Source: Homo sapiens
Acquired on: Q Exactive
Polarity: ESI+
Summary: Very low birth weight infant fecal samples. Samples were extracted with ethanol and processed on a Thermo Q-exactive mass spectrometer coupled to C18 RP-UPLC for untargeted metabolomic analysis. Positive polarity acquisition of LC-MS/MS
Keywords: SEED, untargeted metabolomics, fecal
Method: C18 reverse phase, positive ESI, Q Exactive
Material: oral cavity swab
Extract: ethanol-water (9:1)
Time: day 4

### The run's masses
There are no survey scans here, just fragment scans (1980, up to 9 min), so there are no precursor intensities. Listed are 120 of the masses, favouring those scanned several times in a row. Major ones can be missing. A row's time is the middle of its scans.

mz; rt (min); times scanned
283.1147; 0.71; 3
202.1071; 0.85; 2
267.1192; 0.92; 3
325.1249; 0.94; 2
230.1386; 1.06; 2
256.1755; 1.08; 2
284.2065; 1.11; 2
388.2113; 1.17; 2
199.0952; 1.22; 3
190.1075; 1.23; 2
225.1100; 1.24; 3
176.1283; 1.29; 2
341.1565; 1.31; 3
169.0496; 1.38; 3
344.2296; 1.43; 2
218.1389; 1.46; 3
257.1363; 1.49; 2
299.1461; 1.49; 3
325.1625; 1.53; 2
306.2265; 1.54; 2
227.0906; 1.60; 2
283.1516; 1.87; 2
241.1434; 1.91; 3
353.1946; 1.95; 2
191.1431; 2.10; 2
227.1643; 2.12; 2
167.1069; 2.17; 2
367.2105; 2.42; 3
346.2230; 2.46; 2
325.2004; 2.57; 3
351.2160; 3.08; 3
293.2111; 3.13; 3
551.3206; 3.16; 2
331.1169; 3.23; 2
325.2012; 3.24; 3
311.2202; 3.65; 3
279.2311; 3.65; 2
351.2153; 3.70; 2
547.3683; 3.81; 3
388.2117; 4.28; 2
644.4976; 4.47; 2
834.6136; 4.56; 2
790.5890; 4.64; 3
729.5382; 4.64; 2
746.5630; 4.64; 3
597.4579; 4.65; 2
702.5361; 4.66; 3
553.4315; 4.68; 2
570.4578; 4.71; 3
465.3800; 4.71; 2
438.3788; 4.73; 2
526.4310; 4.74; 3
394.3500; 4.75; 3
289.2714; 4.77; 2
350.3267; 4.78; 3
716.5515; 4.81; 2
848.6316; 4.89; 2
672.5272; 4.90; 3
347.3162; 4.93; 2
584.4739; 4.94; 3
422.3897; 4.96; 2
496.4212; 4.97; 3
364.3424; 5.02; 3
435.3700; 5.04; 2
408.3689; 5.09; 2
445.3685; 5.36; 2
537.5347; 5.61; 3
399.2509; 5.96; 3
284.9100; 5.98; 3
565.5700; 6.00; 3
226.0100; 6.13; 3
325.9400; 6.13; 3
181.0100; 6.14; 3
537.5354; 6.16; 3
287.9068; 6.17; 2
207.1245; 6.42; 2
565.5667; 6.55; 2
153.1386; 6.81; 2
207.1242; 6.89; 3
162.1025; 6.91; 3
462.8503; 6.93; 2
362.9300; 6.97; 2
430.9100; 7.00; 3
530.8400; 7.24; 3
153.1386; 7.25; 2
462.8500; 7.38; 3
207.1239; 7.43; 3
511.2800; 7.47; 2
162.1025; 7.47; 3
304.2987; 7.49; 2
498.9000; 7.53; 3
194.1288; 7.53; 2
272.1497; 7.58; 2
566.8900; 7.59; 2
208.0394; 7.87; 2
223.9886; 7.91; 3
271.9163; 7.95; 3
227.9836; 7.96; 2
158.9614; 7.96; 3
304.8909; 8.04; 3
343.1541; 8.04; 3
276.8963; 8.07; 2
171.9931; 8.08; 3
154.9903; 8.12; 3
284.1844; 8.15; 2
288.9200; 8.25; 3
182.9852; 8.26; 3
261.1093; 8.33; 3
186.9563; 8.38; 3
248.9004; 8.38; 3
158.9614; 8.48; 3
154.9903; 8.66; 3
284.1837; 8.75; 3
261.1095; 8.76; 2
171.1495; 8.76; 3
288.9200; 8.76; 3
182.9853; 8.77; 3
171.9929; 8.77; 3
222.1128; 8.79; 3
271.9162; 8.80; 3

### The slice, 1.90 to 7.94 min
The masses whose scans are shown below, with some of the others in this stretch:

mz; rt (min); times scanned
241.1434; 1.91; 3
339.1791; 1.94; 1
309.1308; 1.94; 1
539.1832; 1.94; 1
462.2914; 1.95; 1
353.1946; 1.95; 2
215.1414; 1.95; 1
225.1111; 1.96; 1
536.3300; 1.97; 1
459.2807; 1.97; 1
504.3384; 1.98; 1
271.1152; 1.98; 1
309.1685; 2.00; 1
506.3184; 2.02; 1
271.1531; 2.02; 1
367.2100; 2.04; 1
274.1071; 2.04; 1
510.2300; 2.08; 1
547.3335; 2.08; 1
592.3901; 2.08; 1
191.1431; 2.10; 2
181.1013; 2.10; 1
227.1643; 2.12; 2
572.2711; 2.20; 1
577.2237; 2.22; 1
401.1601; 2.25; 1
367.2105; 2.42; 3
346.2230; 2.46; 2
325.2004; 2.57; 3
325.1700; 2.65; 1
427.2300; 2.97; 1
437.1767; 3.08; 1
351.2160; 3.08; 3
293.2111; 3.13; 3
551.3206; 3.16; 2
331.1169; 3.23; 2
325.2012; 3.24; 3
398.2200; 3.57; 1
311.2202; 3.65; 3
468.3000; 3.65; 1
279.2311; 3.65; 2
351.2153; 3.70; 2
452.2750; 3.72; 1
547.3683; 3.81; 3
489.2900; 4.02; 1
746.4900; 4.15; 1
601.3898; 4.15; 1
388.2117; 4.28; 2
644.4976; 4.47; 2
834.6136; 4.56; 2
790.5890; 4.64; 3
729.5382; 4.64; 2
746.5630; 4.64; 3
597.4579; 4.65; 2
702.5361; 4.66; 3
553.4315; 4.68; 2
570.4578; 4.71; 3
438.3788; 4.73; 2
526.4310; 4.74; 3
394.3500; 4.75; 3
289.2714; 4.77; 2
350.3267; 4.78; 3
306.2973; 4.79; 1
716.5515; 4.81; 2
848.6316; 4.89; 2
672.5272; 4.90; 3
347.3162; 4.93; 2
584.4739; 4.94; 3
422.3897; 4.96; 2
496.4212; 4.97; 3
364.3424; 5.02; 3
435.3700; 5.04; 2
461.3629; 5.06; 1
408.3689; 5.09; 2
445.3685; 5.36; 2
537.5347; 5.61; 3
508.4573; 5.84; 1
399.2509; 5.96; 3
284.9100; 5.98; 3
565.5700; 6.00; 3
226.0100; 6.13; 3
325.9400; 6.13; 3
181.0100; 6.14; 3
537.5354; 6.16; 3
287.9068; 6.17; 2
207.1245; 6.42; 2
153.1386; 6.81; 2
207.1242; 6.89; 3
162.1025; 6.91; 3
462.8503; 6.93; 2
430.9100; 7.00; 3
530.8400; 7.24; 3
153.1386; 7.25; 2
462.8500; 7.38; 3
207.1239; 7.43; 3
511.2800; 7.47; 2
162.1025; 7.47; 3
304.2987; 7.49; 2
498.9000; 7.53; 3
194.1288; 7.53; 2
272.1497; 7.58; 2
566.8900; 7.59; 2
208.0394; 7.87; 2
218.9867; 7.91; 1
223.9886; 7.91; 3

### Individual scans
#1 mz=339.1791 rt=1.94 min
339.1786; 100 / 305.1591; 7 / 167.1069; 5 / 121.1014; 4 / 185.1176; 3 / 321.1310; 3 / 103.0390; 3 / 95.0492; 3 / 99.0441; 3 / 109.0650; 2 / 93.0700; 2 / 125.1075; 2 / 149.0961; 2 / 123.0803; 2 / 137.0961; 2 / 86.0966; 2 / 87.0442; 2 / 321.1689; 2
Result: Neutral losses: H2O to 321.1689. Small ions: 125.1075 C7H13N2+, 121.1014 C9H13+, 103.0390 C4H7O3+, 93.0700 C7H9+, 87.0442 C4H7O2+, 86.0966 C5H12N+. Often a marker: 86.0966 (leucine or isoleucine immonium); isomers are possible.

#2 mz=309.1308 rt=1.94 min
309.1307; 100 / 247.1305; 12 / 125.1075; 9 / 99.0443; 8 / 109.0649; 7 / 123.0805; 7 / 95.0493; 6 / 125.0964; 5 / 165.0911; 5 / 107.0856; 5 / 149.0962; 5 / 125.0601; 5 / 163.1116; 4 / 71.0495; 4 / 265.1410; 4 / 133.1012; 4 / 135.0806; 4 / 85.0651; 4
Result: Neutral losses: CO2 to 265.1410. Tentative formulas, best first: C12H17N6O4+, score 0.63; C11H21N2O8+, score 0.09. The first would be C12H16N6O4 as [M+H]+. If C12H17N6O4+: peaks explained: 265.1410 C11H17N6O2+, 247.1305 C11H15N6O+, 125.1075 C7H13N2+, 125.0964 C8H13O+, 125.0601 C7H9O2+, 123.0805 C8H11O+, 109.0649 C7H9O+, 107.0856 C8H11+, 99.0443 C5H7O2+, 95.0493 C6H7O+, 85.0651 C5H9O+, 71.0495 C4H7O+.

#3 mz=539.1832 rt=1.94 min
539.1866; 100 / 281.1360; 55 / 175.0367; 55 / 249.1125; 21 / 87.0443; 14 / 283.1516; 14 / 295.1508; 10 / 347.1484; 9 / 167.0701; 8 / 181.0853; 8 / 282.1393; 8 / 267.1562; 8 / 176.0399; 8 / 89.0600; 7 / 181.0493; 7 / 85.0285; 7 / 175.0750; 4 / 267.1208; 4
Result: Small ions: 89.0600 C4H9O2+, 87.0443 C4H7O2+, 85.0285 C4H5O2+.

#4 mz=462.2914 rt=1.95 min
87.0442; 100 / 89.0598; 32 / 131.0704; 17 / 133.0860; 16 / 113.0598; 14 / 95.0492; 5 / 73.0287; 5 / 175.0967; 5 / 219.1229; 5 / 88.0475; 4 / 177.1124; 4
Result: Ion C19H44NO11+, likely [M+NH4]+ of C19H40O11; structure open. Class: Organooxygen compounds.
Structure candidates for C19H40O11 [M+NH4]+, most likely first:
  0.18 COC(O)COCCOCCOCCOCCOCCOCCOCCOCCO
  0.05 OCCOCCOCCOCCOCCOCCOCCOCCOCCOCO
  0.77 something else
Peak formulas, by exact mass:
  219.1229: C10H19O5+
  177.1124: C8H17O4+
  175.0967: C8H15O4+
  133.0860: C6H13O3+
  131.0704: C6H11O3+
  113.0598: C6H9O2+
  95.0492: C6H7O+
  89.0598: C4H9O2+
  87.0442: C4H7O2+
  73.0287: C3H5O2+

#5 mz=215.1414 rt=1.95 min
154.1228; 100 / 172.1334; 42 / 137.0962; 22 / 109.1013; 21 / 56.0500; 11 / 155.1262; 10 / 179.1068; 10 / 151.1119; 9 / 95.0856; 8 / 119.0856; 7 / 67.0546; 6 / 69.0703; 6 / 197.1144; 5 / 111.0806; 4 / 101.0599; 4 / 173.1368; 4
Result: Small ions: 119.0856 C9H11+, 109.1013 C8H13+, 95.0856 C7H11+, 69.0703 C5H9+, 67.0546 C5H7+, 56.0500 C3H6N+.

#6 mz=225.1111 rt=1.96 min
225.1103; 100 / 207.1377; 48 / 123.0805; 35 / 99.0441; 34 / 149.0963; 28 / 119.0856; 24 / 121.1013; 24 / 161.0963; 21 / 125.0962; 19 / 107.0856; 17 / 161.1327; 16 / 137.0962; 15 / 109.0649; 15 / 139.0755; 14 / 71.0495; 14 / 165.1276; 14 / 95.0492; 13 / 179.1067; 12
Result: Neutral losses: CH2O2 to 179.1067. Small ions: 121.1013 C9H13+, 119.0856 C9H11+, 107.0856 C8H11+, 71.0495 C4H7O+.

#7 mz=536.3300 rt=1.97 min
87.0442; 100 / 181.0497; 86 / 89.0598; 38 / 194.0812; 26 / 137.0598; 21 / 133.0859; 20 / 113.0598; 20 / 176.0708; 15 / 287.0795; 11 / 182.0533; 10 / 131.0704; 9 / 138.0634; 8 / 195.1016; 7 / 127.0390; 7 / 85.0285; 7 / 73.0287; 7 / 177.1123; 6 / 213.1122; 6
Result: Ion formula probably C22H50NO13+. This scan alone may not settle the call.
Peak formulas, by exact mass:
  213.1122: C11H17O4+
  195.1016: C11H15O3+
  194.0812: C10H12NO3+
  181.0497: C9H9O4+
  177.1123: C8H17O4+
  176.0708: C10H10NO2+
  137.0598: C8H9O2+
  133.0859: C6H13O3+
  131.0704: C6H11O3+
  127.0390: C6H7O3+
  113.0598: C6H9O2+
  89.0598: C4H9O2+
  87.0442: C4H7O2+
  85.0285: C4H5O2+
  73.0287: C3H5O2+

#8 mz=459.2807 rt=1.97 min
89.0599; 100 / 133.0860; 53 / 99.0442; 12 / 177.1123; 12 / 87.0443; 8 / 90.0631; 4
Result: [M+H]+ of C20H42O11, probably decaethylene glycol, OCCOCCOCCOCCOCCOCCOCCOCCOCCOCCO. Class: Organooxygen compounds.
Structure candidates for C20H42O11 [M+H]+, most likely first:
  0.77 decaethylene glycol, OCCOCCOCCOCCOCCOCCOCCOCCOCCOCCO
  0.23 something else
Peak formulas, by exact mass:
  177.1123: C8H17O4+ (*CCOCCOCCOCCO)
  133.0860: C6H13O3+ (*CCOCCOCCO)
  99.0442: C5H7O2+
  89.0599: C4H9O2+ (*CCOCCO)
  87.0443: C4H7O2+

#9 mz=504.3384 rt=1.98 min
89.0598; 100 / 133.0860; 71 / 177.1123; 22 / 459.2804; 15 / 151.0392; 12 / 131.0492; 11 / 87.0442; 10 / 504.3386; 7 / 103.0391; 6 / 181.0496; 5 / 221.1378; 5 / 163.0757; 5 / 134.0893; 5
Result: [M+NH4]+ of C22H46O11; best candidate, uncertain: CCOCCOCCOCCOCCOCCOCCOCCOCCOCCOCCO. Class: Organooxygen compounds.
Structure candidates for C22H46O11 [M+NH4]+, most likely first:
  0.62 CCOCCOCCOCCOCCOCCOCCOCCOCCOCCOCCO
  0.03 OCCOCCOCCOCCOCCCCOCCOCCOCCOCCOCCO
  0.35 something else
Peak formulas, by exact mass:
  504.3386: C22H50NO11+ (precursor)
  459.2804: C20H43O11+
  221.1378: C10H21O5+
  181.0496: C9H9O4+
  177.1123: C8H17O4+
  163.0757: C10H11O2+
  151.0392: C8H7O3+
  133.0860: C6H13O3+
  131.0492: C9H7O+
  103.0391: C4H7O3+
  89.0598: C4H9O2+
  87.0442: C4H7O2+

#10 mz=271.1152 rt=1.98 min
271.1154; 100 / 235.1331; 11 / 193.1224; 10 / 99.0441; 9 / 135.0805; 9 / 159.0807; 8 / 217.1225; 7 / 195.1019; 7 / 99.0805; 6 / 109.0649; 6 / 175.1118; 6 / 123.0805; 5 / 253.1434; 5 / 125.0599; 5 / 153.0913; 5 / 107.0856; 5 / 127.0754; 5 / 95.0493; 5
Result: Ion formula C11H20NaO6+; adduct and structure open. This ion alone may not settle the call.
Peak formulas, by exact mass:
  271.1154: C11H20NaO6+ (precursor)
  195.1019: C11H15O3+
  153.0913: C9H13O2+
  135.0805: C9H11O+
  127.0754: C7H11O2+
  125.0599: C7H9O2+
  123.0805: C8H11O+
  109.0649: C7H9O+
  107.0856: C8H11+
  99.0805: C6H11O+
  99.0441: C5H7O2+
  95.0493: C6H7O+

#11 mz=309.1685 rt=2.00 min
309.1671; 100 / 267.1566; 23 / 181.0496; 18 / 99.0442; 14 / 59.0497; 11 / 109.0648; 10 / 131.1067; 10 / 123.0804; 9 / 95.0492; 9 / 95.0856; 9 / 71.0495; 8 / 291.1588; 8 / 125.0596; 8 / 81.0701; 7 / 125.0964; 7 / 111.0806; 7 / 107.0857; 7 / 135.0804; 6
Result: Ion C15H26NaO5+, likely [M+Na]+ of C15H26O5; structure open. This scan alone may not settle the call.
Peak formulas, by exact mass:
  309.1671: C15H26NaO5+ (precursor)
  267.1566: C13H24NaO4+
  135.0804: C9H11O+
  131.1067: C7H15O2+
  125.0964: C8H13O+
  125.0596: C7H9O2+
  123.0804: C8H11O+
  111.0806: C7H11O+
  109.0648: C7H9O+
  107.0857: C8H11+
  99.0442: C5H7O2+
  95.0856: C7H11+
  95.0492: C6H7O+
  81.0701: C6H9+
  71.0495: C4H7O+
  59.0497: C3H7O+

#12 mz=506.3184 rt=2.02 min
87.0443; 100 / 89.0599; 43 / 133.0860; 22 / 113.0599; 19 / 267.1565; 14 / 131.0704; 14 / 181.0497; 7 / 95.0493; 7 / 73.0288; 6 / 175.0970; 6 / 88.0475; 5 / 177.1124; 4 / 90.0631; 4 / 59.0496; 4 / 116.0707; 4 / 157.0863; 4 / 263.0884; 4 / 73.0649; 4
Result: Ion formula probably C21H48NO12+. Class: Organooxygen compounds.
Structure candidates for C21H44O12 [M+NH4]+, most likely first:
  0.10 OCCOCCOCC(COCCOCCO)(COCCOCCO)COCCOCCO
  0.05 COC(O)COCCOCCOCCOCCOCCOCCOCCOCCOCCO
  0.85 something else
Peak formulas, by exact mass:
  181.0497: C9H9O4+
  177.1124: C8H17O4+
  175.0970: C8H15O4+
  157.0863: C8H13O3+
  133.0860: C6H13O3+
  131.0704: C6H11O3+
  113.0599: C6H9O2+
  95.0493: C6H7O+
  89.0599: C4H9O2+
  87.0443: C4H7O2+
  73.0649: C4H9O+
  73.0288: C3H5O2+
  59.0496: C3H7O+

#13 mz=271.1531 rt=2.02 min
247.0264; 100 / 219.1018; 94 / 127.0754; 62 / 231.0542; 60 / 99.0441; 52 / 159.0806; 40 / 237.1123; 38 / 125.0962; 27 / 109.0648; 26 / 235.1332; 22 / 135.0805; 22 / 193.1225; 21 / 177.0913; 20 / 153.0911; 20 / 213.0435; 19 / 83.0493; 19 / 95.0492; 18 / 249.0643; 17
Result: Ion formula probably C14H23O5+. This ion alone may not settle the call.
Peak formulas, by exact mass:
  237.1123: C13H17O4+
  235.1332: C14H19O3+
  219.1018: C13H15O3+
  193.1225: C12H17O2+
  177.0913: C11H13O2+
  159.0806: C11H11O+
  153.0911: C9H13O2+
  135.0805: C9H11O+
  127.0754: C7H11O2+
  125.0962: C8H13O+
  109.0648: C7H9O+
  99.0441: C5H7O2+
  95.0492: C6H7O+
  83.0493: C5H7O+

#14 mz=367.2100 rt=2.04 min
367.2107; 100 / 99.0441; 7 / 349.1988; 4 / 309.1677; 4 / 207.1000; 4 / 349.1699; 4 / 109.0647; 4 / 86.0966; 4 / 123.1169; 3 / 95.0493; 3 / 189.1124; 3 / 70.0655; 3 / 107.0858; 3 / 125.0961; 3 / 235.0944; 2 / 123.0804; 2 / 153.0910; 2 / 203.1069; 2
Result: Neutral losses: H2O to 349.1988. Small ions: 123.1169 C9H15+, 107.0858 C8H11+, 86.0966 C5H12N+, 70.0655 C4H8N+. Often a marker: 86.0966 (leucine or isoleucine immonium), 70.0655 (proline immonium); isomers are possible.

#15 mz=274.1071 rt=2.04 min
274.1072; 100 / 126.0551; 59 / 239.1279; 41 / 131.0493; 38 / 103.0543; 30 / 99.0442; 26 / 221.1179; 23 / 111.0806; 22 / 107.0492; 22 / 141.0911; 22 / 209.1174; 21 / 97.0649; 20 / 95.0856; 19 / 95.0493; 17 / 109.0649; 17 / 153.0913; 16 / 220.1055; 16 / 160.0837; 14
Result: Ion formula probably C15H16NO4+.
Peak formulas, by exact mass:
  274.1072: C15H16NO4+ (precursor)
  153.0913: C9H13O2+
  131.0493: C9H7O+
  126.0551: C6H8NO2+
  111.0806: C7H11O+
  109.0649: C7H9O+
  107.0492: C7H7O+
  103.0543: C8H7+
  99.0442: C5H7O2+
  97.0649: C6H9O+
  95.0856: C7H11+
  95.0493: C6H7O+

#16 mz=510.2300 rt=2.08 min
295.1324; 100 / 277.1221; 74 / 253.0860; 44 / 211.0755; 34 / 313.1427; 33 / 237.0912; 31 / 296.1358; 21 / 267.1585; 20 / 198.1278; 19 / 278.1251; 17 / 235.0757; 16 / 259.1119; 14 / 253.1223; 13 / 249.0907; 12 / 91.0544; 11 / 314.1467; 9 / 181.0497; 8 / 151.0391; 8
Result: Ion C25H36NO10+, likely [M+NH4]+ of C25H32O10; structure open.
Peak formulas, by exact mass:
  313.1427: C19H21O4+
  277.1221: C19H17O2+
  267.1585: C15H23O4+
  259.1119: C19H15O+
  253.1223: C17H17O2+
  253.0860: C16H13O3+
  249.0907: C17H13O2+
  237.0912: C16H13O2+
  235.0757: C16H11O2+
  211.0755: C14H11O2+
  198.1278: C14H16N+
  181.0497: C9H9O4+
  151.0391: C8H7O3+
  91.0544: C7H7+

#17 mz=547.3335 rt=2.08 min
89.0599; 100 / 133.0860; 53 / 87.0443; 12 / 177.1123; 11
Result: [M+H]+ of C24H50O13, probably dodecaethylene glycol, OCCOCCOCCOCCOCCOCCOCCOCCOCCOCCOCCOCCO. Class: Organooxygen compounds.
Structure candidates for C24H50O13 [M+H]+, most likely first:
  0.84 dodecaethylene glycol, OCCOCCOCCOCCOCCOCCOCCOCCOCCOCCOCCOCCO
  0.16 something else
Peak formulas, by exact mass:
  177.1123: C8H17O4+ (*CCOCCOCCOCCO)
  133.0860: C6H13O3+ (*CCOCCOCCO)
  89.0599: C4H9O2+ (*CCOCCO)
  87.0443: C4H7O2+

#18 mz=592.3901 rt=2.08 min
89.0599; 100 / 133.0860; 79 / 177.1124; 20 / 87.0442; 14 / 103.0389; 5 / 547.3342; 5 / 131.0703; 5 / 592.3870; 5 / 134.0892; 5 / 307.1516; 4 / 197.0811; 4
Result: Ion C26H58NO13+, likely [M+NH4]+ of C26H54O13; structure open. Class: Organooxygen compounds.
Structure candidates for C26H54O13 [M+NH4]+, most likely first:
  0.43 CCOCCOCCOCCOCCOCCOCCOCCOCCOCCOCCOCCOCCO
  0.05 OCCOCCOCCOCCOCCOCCCCOCCOCCOCCOCCOCCOCCO
  0.52 something else
Peak formulas, by exact mass:
  592.3870: C26H58NO13+ (precursor)
  547.3342: C24H51O13+
  197.0811: C10H13O4+
  177.1124: C8H17O4+
  133.0860: C6H13O3+
  131.0703: C6H11O3+
  103.0389: C4H7O3+
  89.0599: C4H9O2+
  87.0442: C4H7O2+

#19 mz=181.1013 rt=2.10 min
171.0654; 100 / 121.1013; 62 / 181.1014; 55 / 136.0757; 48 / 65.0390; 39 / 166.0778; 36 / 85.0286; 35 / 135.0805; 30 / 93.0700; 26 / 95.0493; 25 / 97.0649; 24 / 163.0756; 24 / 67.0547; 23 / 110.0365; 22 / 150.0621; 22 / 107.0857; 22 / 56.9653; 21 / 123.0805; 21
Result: Ion formula probably C14H13+. This ion alone may not settle the call.

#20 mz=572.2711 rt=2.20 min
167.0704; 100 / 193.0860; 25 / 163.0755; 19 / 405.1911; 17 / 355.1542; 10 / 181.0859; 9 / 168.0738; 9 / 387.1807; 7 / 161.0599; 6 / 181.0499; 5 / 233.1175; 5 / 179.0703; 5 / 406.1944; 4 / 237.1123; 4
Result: Tentatively Ssioriside, COc1cc(CC(CO)C(COC2OCC(O)C(O)C2O)Cc2cc(OC)c(O)c(OC)c2)cc(OC)c1O or a related isomer (C27H38O12, [M+NH4]+). Class: Lignan glycosides.
Peak formulas, by exact mass:
  405.1911: C22H29O7+
  237.1123: C13H17O4+
  233.1175: C14H17O3+
  193.0860: C11H13O3+
  181.0859: C10H13O3+
  181.0499: C9H9O4+
  179.0703: C10H11O3+
  167.0704: C9H11O3+
  163.0755: C10H11O2+
  161.0599: C10H9O2+

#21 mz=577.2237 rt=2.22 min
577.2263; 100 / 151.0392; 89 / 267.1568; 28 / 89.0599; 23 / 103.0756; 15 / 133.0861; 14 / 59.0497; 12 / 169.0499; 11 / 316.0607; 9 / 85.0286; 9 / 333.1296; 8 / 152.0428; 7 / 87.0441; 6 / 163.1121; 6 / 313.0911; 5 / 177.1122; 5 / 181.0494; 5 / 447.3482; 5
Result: Comes out with scan 20, and together they fit one molecule, C27H38O12, as [M+NH4]+ there and [M+Na]+ here. The ion is then C27H38NaO12+.
Structure candidates for C27H38O12 [M+Na]+, most likely first:
  0.34 Ssioriside, COc1cc(CC(CO)C(COC2OCC(O)C(O)C2O)Cc2cc(OC)c(O)c(OC)c2)cc(OC)c1O
  0.66 something else
Peak formulas, by exact mass:
  577.2263: C27H38NaO12+ (precursor)
  333.1296: C16H22NaO6+
  267.1568: C13H24NaO4+
  181.0494: C9H9O4+
  177.1122: C8H17O4+
  169.0499: C8H9O4+
  163.1121: C11H15O+
  151.0392: C8H7O3+
  133.0861: C6H13O3+
  103.0756: C5H11O2+
  89.0599: C4H9O2+
  87.0441: C4H7O2+
  85.0286: C4H5O2+
  59.0497: C3H7O+

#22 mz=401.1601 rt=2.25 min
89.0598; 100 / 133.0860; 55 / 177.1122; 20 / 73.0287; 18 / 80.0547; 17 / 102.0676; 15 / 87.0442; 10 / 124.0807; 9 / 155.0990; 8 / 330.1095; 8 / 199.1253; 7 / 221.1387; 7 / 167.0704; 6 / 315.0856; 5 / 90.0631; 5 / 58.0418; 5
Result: Ion C22H25O7+, likely [M+H]+ of C22H24O7; structure open.
Peak formulas, by exact mass:
  315.0856: C17H15O6+
  177.1122: C8H17O4+
  167.0704: C9H11O3+
  133.0860: C6H13O3+
  89.0598: C4H9O2+
  87.0442: C4H7O2+
  73.0287: C3H5O2+

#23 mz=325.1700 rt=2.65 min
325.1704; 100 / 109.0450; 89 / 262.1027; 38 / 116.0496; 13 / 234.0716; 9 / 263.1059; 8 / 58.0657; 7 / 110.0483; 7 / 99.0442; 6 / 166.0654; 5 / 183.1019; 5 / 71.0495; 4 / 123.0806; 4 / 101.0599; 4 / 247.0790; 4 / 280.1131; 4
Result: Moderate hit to Citalopram, CN(C)CCCC1(c2ccc(F)cc2)OCc2cc(C#N)ccc21; C20H21FN2O as [M+H]+. The formula is firmer than the structure. Class: Benzenoids / Benzene and substituted derivatives.
Peak formulas, by exact mass:
  325.1704: C20H22FN2O+ (precursor)
  280.1131: C18H15FNO+
  262.1027: C18H13FN+
  116.0496: C8H6N+
  109.0450: C7H6F+

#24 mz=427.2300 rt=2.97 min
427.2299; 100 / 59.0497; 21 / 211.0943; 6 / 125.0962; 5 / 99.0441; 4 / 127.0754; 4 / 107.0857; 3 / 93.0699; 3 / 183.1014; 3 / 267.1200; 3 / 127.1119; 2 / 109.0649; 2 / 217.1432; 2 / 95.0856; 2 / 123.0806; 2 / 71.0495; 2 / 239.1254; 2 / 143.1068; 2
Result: Ion C20H36NaO8+, likely [M+Na]+ of C20H36O8; structure open.
Peak formulas, by exact mass:
  427.2299: C20H36NaO8+ (precursor)
  267.1200: C12H20NaO5+
  239.1254: C11H20NaO4+
  217.1432: C11H21O4+
  211.0943: C9H16NaO4+
  183.1014: C10H15O3+
  143.1068: C8H15O2+
  127.1119: C8H15O+
  127.0754: C7H11O2+
  125.0962: C8H13O+
  123.0806: C8H11O+
  109.0649: C7H9O+
  107.0857: C8H11+
  99.0441: C5H7O2+
  95.0856: C7H11+
  93.0699: C7H9+
  71.0495: C4H7O+
  59.0497: C3H7O+

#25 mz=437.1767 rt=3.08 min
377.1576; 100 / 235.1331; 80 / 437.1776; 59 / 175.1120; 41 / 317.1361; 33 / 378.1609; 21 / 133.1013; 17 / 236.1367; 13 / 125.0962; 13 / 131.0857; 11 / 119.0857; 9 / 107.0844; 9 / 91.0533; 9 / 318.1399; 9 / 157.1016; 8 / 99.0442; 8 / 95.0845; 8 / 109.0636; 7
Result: Ion C20H30NaO9+, likely [M+Na]+ of C20H30O9; structure open. Class: Carboxylic acids and derivatives.
Structure candidates for C20H30O9 [M+Na]+, most likely first:
  0.11 C=C(CCOC(C)=O)CC1CC(OC(C)=O)C(OC(C)=O)C(CCOC(C)=O)O1
  0.09 CC(=O)OC(C)CC(CC(CC1CC2CC(CC(=O)O2)O1)OC(C)=O)OC(C)=O (in silico)
  0.05 CC(=O)OC(C)CC(CC(CC1CC(OC(C)=O)C=CO1)OC(C)=O)OC(C)=O (in silico)
  0.04 C=CC(CC(COC(C)=O)OC(C)=O)OC(C=C)CC(COC(C)=O)OC(C)=O
  0.71 something else
Peak formulas, by exact mass:
  437.1776: C20H30NaO9+ (precursor)
  377.1576: C18H26NaO7+
  317.1361: C16H22NaO5+
  235.1331: C14H19O3+
  175.1120: C12H15O+
  157.1016: C12H13+
  133.1013: C10H13+
  131.0857: C10H11+
  125.0962: C8H13O+
  119.0857: C9H11+
  99.0442: C5H7O2+
  91.0533: C7H7+

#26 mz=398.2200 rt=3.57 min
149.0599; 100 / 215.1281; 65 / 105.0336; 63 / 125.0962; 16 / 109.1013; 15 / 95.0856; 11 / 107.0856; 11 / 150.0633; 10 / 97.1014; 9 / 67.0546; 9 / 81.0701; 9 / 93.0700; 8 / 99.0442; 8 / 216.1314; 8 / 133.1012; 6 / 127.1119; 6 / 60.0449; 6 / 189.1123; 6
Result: Ion C20H32NO7+, likely [M+NH4]+ of C20H28O7; structure open. Class: Benzene and substituted derivatives.
Structure candidates for C20H28O7 [M+NH4]+, most likely first:
  0.20 O=C(O)CCCCCCCC(=O)OCCOCCOC(=O)c1ccccc1 (in silico)
  0.80 something else
Peak formulas, by exact mass:
  215.1281: C11H19O4+
  189.1123: C9H17O4+
  149.0599: C9H9O2+
  133.1012: C10H13+
  127.1119: C8H15O+
  125.0962: C8H13O+
  109.1013: C8H13+
  107.0856: C8H11+
  105.0336: C7H5O+
  99.0442: C5H7O2+
  97.1014: C7H13+
  95.0856: C7H11+
  93.0700: C7H9+
  81.0701: C6H9+
  67.0546: C5H7+

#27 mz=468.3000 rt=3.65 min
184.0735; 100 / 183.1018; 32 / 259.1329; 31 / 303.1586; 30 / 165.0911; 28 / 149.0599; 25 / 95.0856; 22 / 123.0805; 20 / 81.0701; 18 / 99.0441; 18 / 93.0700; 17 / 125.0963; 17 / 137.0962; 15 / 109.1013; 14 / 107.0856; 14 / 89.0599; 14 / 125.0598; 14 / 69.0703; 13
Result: Small ions: 109.1013 C8H13+, 107.0856 C8H11+, 95.0856 C7H11+, 93.0700 C7H9+, 89.0599 C4H9O2+, 81.0701 C6H9+, 69.0703 C5H9+.

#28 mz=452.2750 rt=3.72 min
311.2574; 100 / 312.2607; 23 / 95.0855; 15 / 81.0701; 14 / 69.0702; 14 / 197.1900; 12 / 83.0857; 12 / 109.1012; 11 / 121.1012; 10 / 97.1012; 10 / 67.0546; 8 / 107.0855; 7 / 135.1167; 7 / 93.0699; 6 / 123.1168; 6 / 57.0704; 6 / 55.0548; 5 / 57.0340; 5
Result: Level 3: LPE 16:1 | C21H42NO7P | [M+H]+.
Peak formulas, by exact mass:
  311.2574: C19H35O3+
  197.1900: C13H25O+
  135.1167: C10H15+
  123.1168: C9H15+
  121.1012: C9H13+
  109.1012: C8H13+
  107.0855: C8H11+
  97.1012: C7H13+
  95.0855: C7H11+
  93.0699: C7H9+
  83.0857: C6H11+
  81.0701: C6H9+
  69.0702: C5H9+
  67.0546: C5H7+
  57.0704: C4H9+
  57.0340: C3H5O+
  55.0548: C4H7+

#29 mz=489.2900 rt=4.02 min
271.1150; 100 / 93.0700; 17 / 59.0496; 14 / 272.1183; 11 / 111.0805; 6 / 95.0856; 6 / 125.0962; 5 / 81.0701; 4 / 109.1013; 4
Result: Small ions: 95.0856 C7H11+, 93.0700 C7H9+, 59.0496 C3H7O+.

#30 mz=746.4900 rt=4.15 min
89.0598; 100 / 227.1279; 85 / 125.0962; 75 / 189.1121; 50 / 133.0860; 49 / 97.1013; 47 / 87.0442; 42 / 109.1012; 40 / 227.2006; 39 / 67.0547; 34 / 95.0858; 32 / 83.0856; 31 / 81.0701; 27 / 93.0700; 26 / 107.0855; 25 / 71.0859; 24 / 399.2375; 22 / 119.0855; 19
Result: Small ions: 119.0855 C9H11+, 109.1012 C8H13+, 107.0855 C8H11+, 97.1013 C7H13+, 95.0858 C7H11+, 93.0700 C7H9+, 89.0598 C4H9O2+, 87.0442 C4H7O2+, 83.0856 C6H11+, 81.0701 C6H9+, 71.0859 C5H11+, 67.0547 C5H7+. Often a marker: 89.0598 (polyethylene glycol unit); isomers are possible. Tentative formulas, best first: C35H72NO15+, score 0.08.

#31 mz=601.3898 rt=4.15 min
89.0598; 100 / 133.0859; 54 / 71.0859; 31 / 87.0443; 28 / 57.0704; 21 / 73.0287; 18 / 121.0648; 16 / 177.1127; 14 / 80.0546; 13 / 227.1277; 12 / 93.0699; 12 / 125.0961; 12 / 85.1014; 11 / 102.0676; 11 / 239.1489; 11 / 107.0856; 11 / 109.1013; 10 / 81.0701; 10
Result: Small ions: 109.1013 C8H13+, 107.0856 C8H11+, 93.0699 C7H9+, 89.0598 C4H9O2+, 87.0443 C4H7O2+, 85.1014 C6H13+, 81.0701 C6H9+, 73.0287 C3H5O2+, 71.0859 C5H11+, 57.0704 C4H9+. Often a marker: 89.0598 (polyethylene glycol unit); isomers are possible.

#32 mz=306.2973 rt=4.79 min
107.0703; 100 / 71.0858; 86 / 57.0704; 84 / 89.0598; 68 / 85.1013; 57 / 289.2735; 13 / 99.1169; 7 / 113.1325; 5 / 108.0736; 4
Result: Small ions: 99.1169 C7H15+, 89.0598 C4H9O2+, 85.1013 C6H13+, 71.0858 C5H11+, 57.0704 C4H9+. Often a marker: 89.0598 (polyethylene glycol unit); isomers are possible.

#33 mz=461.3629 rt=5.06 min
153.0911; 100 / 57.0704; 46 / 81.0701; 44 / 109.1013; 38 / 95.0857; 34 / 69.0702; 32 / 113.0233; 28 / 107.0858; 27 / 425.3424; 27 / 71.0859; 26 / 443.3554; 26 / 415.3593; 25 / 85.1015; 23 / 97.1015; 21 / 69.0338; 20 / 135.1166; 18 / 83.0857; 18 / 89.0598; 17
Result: Ion formula C29H49O4+; adduct and structure open. Class: Steroids and steroid derivatives.
Peak formulas, by exact mass:
  425.3424: C29H45O2+
  415.3593: C28H47O2+
  153.0911: C9H13O2+
  135.1166: C10H15+
  113.0233: C5H5O3+
  109.1013: C8H13+
  107.0858: C8H11+
  97.1015: C7H13+
  95.0857: C7H11+
  85.1015: C6H13+
  83.0857: C6H11+
  81.0701: C6H9+
  71.0859: C5H11+
  69.0702: C5H9+
  69.0338: C4H5O+
  57.0704: C4H9+

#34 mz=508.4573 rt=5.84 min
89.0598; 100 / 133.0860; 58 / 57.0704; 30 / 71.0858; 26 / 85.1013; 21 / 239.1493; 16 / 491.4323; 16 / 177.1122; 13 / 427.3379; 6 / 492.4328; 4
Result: Ion C28H62NO6+, likely [M+NH4]+ of C28H58O6; structure open. Class: Organooxygen compounds.
Structure candidates for C28H58O6 [M+NH4]+, most likely first:
  0.49 2-[2-[2-[2-(2-octadecoxyethoxy)ethoxy]ethoxy]ethoxy]ethanol, CCCCCCCCCCCCCCCCCCOCCOCCOCCOCCOCCO
  0.51 something else
Peak formulas, by exact mass:
  491.4323: C28H59O6+
  239.1493: C10H23O6+
  85.1013: C6H13+
  71.0858: C5H11+
  57.0704: C4H9+

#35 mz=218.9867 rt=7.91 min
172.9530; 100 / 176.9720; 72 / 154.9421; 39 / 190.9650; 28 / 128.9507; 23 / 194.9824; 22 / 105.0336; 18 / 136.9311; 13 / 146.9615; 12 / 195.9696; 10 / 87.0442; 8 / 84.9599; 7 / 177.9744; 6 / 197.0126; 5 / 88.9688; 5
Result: Reads as inorganic or metal-containing ion.

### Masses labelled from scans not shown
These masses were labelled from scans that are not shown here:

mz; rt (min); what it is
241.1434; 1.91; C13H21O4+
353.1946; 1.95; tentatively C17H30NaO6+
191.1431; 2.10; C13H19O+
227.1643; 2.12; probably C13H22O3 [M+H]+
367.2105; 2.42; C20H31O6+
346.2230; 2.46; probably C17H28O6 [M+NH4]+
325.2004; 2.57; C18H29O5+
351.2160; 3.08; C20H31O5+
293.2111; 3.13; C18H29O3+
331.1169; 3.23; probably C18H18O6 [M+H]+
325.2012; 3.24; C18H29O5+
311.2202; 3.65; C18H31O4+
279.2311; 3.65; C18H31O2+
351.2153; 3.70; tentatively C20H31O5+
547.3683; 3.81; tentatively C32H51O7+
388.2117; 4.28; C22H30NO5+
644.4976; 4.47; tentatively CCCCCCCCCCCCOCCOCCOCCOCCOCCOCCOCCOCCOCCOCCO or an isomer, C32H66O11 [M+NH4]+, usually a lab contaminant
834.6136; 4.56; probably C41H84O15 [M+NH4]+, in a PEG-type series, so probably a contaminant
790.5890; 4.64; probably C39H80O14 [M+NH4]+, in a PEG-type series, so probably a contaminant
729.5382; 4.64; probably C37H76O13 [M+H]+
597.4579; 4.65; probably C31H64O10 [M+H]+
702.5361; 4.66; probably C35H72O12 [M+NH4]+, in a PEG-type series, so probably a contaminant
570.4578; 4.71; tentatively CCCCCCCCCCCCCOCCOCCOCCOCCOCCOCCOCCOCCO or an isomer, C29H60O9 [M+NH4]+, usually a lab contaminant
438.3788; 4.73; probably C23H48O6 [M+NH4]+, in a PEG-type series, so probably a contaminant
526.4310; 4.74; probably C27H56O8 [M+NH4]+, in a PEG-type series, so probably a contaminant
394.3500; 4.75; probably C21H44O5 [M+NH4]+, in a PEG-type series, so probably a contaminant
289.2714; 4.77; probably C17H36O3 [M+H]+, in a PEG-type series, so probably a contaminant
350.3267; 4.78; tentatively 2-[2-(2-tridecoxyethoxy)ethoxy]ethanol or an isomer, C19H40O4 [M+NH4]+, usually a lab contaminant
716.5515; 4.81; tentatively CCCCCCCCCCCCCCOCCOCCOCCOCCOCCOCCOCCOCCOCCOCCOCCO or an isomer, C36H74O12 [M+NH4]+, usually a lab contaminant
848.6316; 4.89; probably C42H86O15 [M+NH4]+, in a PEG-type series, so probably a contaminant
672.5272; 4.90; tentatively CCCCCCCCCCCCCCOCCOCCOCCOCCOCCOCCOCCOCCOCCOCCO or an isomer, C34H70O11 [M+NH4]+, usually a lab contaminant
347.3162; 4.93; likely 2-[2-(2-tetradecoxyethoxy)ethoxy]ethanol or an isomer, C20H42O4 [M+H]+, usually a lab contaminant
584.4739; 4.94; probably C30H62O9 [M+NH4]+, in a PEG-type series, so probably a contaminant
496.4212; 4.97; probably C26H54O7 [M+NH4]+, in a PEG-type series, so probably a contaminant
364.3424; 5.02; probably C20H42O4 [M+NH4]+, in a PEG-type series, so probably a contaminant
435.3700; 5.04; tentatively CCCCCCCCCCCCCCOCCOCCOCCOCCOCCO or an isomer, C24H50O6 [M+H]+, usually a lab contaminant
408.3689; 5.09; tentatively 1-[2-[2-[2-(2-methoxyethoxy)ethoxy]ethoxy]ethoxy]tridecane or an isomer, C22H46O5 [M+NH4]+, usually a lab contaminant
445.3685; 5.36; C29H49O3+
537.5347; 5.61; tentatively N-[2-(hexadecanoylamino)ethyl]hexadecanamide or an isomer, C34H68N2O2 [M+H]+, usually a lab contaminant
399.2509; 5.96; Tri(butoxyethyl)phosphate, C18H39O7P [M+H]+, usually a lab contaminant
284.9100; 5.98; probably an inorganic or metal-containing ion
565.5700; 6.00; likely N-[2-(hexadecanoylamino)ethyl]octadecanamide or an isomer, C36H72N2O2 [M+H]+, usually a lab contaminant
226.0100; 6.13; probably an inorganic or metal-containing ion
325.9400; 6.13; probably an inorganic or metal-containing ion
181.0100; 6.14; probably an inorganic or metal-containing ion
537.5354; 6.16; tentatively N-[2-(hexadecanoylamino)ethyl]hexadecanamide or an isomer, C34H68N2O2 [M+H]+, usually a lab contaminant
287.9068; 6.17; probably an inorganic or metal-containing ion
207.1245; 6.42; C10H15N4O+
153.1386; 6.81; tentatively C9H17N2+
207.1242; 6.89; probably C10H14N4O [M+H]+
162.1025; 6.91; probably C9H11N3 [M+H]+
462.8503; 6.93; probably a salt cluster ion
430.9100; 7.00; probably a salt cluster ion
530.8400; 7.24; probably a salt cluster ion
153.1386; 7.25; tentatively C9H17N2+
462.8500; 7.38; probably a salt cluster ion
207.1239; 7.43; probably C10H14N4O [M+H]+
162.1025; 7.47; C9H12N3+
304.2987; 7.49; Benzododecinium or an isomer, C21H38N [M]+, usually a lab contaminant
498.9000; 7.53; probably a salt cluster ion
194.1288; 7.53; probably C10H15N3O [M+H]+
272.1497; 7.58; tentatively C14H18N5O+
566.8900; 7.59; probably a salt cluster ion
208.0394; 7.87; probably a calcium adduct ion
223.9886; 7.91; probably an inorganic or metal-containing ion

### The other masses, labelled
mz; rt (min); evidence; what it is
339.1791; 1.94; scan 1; unknown
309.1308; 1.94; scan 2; unknown
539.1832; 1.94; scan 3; unknown
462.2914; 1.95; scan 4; probably C19H40O11 [M+NH4]+
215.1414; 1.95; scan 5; unknown
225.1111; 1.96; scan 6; unknown
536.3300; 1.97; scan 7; tentatively C22H50NO13+
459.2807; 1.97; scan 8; likely decaethylene glycol, C20H42O11 [M+H]+, usually a lab contaminant
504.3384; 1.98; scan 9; tentatively CCOCCOCCOCCOCCOCCOCCOCCOCCOCCOCCO, C22H46O11 [M+NH4]+, usually a lab contaminant
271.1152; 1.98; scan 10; probably C11H20NaO6+
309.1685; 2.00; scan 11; probably C15H26O5 [M+Na]+
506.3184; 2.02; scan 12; tentatively C21H48NO12+
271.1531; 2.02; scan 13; tentatively C14H23O5+
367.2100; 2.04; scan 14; unknown
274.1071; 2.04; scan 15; tentatively C15H16NO4+
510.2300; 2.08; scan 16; probably C25H32O10 [M+NH4]+
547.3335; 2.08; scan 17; likely dodecaethylene glycol, C24H50O13 [M+H]+, usually a lab contaminant
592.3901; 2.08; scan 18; probably C26H54O13 [M+NH4]+
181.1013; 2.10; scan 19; tentatively C14H13+
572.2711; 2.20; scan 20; tentatively Ssioriside or an isomer, C27H38O12 [M+NH4]+
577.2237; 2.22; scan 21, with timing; probably [M+Na]+ of the molecule that gives 572.2711 (tentatively Ssioriside or an isomer)
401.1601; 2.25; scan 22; probably C22H24O7 [M+H]+
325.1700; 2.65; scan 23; tentatively Citalopram or an isomer, C20H21FN2O [M+H]+
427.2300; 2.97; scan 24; probably C20H36O8 [M+Na]+
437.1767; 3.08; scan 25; probably C20H30O9 [M+Na]+
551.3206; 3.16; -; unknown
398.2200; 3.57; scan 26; probably C20H28O7 [M+NH4]+
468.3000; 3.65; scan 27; unknown
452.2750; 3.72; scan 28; LPE 16:1, C21H42NO7P [M+H]+
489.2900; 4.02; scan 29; unknown
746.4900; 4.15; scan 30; unknown
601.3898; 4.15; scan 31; unknown
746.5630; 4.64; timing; probably [M+NH4]+ of the molecule that gives 729.5382 (C37H76O13)
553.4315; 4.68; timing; probably [M+H]+ of the molecule that gives 570.4578 (tentatively CCCCCCCCCCCCCOCCOCCOCCOCCOCCOCCOCCOCCO or an isomer), usually a lab contaminant
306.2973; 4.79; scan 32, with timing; probably [M+NH4]+ of the molecule that gives 289.2714 (C17H36O3), in a PEG-type series, so probably a contaminant
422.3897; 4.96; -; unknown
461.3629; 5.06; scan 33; C29H49O4+
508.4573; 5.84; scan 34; probably C28H58O6 [M+NH4]+
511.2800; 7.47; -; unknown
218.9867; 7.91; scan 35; probably an inorganic or metal-containing ion

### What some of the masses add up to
- At 2.20 min, 2 masses probably come from one molecule, tentatively Ssioriside or an isomer (C27H38O12): 572.2711 [M+NH4]+ and 577.2237 [M+Na]+.
- At 4.64 min, 2 masses probably come from one molecule, C37H76O13: 729.5382 [M+H]+ and 746.5630 [M+NH4]+.
- At 4.71 min, 2 masses probably come from one molecule, tentatively CCCCCCCCCCCCCOCCOCCOCCOCCOCCOCCOCCOCCO or an isomer (C29H60O9), usually a lab contaminant: 570.4578 [M+NH4]+ and 553.4315 [M+H]+.
- At 4.77 min, 2 masses probably come from one molecule, C17H36O3, in a PEG-type series, so probably a contaminant: 289.2714 [M+H]+ and 306.2973 [M+NH4]+.